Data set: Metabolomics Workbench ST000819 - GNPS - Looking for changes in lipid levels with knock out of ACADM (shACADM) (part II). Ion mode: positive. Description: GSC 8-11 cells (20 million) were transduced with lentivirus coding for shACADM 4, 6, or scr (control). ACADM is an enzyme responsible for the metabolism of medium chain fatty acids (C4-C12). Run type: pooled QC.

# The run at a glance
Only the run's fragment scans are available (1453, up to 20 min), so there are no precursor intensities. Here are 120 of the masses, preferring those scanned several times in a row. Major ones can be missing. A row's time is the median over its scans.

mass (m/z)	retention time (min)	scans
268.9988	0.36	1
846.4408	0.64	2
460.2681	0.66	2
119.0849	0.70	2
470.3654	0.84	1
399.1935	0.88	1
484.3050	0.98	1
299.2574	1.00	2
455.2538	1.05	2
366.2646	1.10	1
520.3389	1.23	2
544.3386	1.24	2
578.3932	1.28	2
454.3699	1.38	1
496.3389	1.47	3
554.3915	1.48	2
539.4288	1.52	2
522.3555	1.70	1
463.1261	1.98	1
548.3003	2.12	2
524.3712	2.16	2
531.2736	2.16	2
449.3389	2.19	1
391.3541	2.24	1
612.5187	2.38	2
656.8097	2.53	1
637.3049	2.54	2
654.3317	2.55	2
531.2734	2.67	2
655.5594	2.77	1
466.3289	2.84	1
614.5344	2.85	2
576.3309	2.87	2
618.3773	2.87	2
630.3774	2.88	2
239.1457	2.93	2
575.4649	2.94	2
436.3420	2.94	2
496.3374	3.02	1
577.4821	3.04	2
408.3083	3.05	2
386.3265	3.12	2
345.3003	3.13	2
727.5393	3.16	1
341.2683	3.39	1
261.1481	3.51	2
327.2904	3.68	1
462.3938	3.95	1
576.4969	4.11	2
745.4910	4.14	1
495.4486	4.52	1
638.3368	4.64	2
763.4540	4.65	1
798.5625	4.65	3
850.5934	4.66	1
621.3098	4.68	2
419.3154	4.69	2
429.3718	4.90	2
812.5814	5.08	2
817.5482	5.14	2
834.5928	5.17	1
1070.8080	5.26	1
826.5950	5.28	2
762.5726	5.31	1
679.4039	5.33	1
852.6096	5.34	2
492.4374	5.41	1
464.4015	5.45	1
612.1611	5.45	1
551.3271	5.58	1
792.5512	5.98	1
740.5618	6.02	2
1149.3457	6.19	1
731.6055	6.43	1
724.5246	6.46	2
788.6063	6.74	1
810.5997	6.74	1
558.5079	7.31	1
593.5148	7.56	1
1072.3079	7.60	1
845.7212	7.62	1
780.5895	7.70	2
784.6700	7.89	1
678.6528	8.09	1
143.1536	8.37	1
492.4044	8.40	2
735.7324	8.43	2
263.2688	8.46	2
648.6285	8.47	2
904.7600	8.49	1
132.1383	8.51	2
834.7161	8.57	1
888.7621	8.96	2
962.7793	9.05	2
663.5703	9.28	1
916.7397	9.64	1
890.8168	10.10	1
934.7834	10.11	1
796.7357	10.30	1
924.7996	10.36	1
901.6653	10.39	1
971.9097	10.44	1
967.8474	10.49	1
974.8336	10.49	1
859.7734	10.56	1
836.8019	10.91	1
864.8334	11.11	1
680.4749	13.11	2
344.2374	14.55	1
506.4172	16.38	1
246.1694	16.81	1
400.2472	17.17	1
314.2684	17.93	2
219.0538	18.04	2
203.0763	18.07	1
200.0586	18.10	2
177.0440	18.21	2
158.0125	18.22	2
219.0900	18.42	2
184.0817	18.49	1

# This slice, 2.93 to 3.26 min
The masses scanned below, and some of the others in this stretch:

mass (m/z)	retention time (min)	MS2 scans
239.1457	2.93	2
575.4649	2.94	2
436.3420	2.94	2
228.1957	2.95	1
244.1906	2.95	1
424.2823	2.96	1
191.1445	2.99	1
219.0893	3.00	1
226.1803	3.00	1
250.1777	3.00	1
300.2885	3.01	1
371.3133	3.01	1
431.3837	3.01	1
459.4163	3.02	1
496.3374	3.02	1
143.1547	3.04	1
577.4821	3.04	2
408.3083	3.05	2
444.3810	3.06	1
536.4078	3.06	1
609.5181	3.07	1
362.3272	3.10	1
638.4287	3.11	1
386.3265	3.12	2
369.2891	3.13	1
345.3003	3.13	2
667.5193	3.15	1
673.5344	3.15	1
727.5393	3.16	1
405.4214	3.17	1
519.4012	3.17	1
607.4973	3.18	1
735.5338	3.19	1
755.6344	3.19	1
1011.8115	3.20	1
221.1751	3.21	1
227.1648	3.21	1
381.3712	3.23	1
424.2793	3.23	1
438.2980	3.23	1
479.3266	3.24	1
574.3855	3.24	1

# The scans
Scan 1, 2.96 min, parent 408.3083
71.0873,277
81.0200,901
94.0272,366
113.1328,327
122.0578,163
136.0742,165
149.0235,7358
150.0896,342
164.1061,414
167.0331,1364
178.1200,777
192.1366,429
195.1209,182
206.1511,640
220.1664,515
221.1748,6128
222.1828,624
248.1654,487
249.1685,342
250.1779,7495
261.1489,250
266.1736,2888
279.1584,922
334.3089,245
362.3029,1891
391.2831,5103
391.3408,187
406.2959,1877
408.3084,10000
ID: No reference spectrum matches. Formula candidates: C22H43NNaO4+, score 0.17. Precursor loses NH3 to 391.2831, CH2O2 to 362.3029.

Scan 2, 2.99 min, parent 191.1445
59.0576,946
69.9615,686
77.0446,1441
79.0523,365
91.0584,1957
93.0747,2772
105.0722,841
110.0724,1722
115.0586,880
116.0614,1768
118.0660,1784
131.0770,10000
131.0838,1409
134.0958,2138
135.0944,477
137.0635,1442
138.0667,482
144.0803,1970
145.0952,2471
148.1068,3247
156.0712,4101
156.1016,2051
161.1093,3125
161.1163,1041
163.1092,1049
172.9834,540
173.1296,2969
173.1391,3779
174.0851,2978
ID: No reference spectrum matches. No formula scored well. Low-mass fragments fit 118.0660 C8H8N+.

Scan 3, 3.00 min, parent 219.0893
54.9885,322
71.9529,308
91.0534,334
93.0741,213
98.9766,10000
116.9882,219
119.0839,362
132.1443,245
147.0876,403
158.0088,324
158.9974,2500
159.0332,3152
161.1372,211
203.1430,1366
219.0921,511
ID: Likely metal adduct ion. (p = 0.71)

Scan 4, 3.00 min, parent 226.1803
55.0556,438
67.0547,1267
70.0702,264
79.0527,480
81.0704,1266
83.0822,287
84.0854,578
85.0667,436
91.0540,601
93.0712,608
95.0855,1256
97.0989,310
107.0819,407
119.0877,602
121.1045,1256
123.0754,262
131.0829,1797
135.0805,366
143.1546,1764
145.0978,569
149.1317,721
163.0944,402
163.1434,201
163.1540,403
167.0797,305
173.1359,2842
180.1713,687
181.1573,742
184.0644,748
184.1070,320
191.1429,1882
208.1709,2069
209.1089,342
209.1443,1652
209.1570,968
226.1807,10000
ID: The ion is C13H24NO2+.

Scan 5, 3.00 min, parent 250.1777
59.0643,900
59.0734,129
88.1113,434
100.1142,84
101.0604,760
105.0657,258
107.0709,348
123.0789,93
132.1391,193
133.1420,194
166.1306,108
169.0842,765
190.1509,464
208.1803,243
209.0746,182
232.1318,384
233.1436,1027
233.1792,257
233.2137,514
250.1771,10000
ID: The ion is C13H25NNaO2+. Another ion of the same compound would help confirm this.

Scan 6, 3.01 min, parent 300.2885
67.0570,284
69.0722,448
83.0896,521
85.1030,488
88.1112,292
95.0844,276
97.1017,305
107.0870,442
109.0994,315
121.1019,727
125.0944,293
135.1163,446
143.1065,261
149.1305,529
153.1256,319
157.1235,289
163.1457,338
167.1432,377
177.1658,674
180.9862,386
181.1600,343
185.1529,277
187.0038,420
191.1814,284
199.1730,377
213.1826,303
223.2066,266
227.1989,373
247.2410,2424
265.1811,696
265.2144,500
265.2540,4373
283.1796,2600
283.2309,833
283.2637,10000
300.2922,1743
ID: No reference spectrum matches. Formula candidates: C18H38NO2+, score 0.80. Under C18H38NO2+: assigned ions: 283.2637 C18H35O2+, 265.2540 C18H33O+, 247.2410 C18H31+, 135.1163 C10H15+, 121.1019 C9H13+.

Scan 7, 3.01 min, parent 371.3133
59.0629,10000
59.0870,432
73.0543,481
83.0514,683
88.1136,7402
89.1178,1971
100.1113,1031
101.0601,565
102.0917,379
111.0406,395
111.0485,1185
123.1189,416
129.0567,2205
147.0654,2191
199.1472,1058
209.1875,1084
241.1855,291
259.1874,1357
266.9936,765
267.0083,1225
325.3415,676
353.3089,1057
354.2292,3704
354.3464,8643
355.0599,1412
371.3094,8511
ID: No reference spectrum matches. No formula scored well. Low-mass fragments fit 101.0601 C5H9O2+, 100.1113 C6H14N+.

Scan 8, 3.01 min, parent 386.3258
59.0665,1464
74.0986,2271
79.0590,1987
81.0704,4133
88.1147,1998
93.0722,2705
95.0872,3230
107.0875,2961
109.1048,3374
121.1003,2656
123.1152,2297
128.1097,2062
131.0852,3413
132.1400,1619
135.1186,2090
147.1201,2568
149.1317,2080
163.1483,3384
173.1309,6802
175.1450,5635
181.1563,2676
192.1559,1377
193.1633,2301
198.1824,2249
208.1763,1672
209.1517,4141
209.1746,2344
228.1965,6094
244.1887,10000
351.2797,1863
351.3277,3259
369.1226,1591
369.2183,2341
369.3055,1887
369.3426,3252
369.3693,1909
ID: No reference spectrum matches. No formula scored well. Low-mass fragments fit 163.1483 C12H19+, 149.1317 C11H17+, 131.0852 C10H11+, 121.1003 C9H13+, 81.0704 C6H9+.

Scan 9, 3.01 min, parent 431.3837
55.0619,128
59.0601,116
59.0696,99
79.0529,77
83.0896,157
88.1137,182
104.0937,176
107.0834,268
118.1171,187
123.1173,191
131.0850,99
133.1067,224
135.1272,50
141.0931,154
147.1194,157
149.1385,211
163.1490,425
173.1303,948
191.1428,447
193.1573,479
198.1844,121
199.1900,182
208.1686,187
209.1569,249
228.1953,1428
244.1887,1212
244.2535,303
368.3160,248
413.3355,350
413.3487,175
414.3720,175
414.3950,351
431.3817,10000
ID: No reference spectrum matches. No formula scored well. Low-mass fragments fit 163.1490 C12H19+, 131.0850 C10H11+, 123.1173 C9H15+, 59.0601 C2H7N2+.

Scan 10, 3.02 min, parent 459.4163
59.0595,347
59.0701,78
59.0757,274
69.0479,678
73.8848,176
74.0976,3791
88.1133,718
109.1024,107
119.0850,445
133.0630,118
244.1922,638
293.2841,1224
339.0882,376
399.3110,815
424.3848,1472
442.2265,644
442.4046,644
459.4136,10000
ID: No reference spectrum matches. No formula scored well. Low-mass fragments fit 119.0850 C9H11+, 59.0595 C2H7N2+.

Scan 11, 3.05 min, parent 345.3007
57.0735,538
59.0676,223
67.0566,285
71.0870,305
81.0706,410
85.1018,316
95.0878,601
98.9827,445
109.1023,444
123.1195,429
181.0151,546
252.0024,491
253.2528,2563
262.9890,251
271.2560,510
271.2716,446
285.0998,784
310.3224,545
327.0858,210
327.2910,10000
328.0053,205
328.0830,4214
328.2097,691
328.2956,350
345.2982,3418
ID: Ion C20H41O4+, likely [M+H]+ of C20H40O4; structure open. This scan alone may not settle the call. (p = 0.79).
Peaks: 345.2982 = C20H41O4+ (precursor) | 327.2910 = C20H39O3+ | 253.2528 = C17H33O+ | 81.0706 = C6H9+

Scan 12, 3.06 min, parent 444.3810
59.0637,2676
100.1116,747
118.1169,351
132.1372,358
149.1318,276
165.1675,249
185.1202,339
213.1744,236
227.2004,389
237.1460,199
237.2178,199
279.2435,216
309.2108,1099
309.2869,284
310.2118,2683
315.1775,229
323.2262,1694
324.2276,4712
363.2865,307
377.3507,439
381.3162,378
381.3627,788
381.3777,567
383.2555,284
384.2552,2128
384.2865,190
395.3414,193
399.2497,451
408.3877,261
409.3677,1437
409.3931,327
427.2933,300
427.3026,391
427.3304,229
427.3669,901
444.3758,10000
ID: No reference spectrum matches. No formula scored well. Low-mass fragments fit 149.1318 C11H17+, 100.1116 C6H14N+.

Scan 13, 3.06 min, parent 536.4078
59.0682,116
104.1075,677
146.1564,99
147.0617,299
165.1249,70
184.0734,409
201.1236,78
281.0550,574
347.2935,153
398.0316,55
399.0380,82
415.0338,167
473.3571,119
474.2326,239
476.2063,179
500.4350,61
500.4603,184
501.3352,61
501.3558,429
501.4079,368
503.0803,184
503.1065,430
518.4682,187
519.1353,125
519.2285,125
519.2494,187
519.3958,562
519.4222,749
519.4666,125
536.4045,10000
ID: Ion formula probably C28H59NO6P+.

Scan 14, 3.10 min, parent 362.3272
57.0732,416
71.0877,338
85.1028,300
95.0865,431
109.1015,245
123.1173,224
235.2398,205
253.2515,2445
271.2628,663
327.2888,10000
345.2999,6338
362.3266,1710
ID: Comes out with scan 11, and the two masses fit one molecule, C20H40O4, as [M+H]+ there and [M+NH4]+ here. Probably MG 17:0, C20H40O4, as [M+NH4]+. (p = 0.83).
Peaks: 362.3266 = C20H44NO4+ (precursor) | 345.2999 = C20H41O4+ | 327.2888 = C20H39O3+ | 271.2628 = C17H35O2+ | 253.2515 = C17H33O+ | 95.0865 = C7H11+

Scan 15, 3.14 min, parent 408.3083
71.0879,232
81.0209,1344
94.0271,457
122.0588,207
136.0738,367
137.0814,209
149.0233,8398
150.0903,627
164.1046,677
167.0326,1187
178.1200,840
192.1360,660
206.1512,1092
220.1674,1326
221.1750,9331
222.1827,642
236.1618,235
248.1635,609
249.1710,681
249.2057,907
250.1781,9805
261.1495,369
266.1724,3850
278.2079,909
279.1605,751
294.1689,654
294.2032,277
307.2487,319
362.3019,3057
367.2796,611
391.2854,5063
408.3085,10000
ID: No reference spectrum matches. Formula candidates: C22H43NNaO4+, score 0.13. Precursor loses CH2O2 to 362.3019.

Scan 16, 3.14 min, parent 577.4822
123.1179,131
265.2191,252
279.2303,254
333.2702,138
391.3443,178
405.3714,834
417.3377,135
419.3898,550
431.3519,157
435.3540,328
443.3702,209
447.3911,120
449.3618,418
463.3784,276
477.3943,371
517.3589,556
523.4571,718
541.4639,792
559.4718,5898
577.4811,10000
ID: Ion formula probably C36H65O5+. (p = 0.56).
Peaks: 577.4811 = C36H65O5+ (precursor) | 559.4718 = C36H63O4+ | 541.4639 = C36H61O3+ | 477.3943 = C30H53O4+ | 463.3784 = C29H51O4+ | 449.3618 = C28H49O4+ | 419.3898 = C28H51O2+ | 405.3714 = C27H49O2+

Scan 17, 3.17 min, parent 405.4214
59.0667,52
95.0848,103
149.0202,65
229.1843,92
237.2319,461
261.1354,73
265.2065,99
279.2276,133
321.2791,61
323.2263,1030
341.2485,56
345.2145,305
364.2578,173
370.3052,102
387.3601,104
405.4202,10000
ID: Ion formula probably C27H53N2+.

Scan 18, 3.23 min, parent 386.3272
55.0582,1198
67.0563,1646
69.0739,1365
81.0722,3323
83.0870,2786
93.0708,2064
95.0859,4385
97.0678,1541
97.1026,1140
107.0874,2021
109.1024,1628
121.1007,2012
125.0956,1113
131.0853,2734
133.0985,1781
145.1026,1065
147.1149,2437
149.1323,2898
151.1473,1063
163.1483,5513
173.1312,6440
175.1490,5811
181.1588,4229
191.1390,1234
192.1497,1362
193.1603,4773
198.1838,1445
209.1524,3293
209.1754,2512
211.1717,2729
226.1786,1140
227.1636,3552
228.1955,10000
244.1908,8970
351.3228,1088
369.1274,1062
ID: Ion formula probably C22H44NO4+. Another ion of the same compound would help confirm this. (p = 0.83).
Peaks: 244.1908 = C13H26NO3+ | 228.1955 = C13H26NO2+ | 227.1636 = C13H23O3+ | 181.1588 = C12H21O+ | 175.1490 = C13H19+ | 163.1483 = C12H19+ | 151.1473 = C11H19+ | 149.1323 = C11H17+ | 131.0853 = C10H11+ | 125.0956 = C8H13O+ | 121.1007 = C9H13+ | 95.0859 = C7H11+ | 93.0708 = C7H9+

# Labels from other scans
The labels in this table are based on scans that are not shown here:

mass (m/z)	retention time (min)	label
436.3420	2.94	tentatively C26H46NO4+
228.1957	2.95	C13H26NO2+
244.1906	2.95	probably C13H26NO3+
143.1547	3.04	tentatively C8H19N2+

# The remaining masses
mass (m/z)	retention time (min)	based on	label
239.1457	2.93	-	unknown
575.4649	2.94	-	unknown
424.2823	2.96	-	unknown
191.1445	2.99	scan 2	unknown
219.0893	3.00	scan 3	probably a metal adduct ion
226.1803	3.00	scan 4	probably C13H24NO2+
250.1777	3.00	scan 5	probably C13H25NNaO2+
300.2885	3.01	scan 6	unknown
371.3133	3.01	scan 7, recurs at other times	unknown (perhaps background, or a peak's tail)
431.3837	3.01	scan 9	unknown
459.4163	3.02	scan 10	unknown
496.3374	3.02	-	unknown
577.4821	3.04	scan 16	tentatively C36H65O5+
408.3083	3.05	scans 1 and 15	unknown
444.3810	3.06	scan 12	unknown
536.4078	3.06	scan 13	tentatively C28H59NO6P+
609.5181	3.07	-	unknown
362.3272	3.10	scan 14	likely MG 17:0, C20H40O4 [M+NH4]+
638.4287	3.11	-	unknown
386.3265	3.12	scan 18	tentatively C22H44NO4+
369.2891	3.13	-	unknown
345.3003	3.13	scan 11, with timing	probably [M+H]+ of the molecule that gives 362.3272 (likely MG 17:0)
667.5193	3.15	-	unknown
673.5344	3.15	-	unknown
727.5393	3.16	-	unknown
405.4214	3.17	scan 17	tentatively C27H53N2+
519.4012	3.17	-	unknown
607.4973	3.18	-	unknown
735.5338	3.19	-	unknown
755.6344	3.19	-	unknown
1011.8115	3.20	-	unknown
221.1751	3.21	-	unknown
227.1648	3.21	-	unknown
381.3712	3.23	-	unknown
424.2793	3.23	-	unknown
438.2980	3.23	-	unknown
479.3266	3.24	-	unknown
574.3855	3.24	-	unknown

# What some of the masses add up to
- At 3.10 min, 2 masses probably come from one molecule, likely MG 17:0 (C20H40O4): 362.3272 [M+NH4]+ and 345.3003 [M+H]+.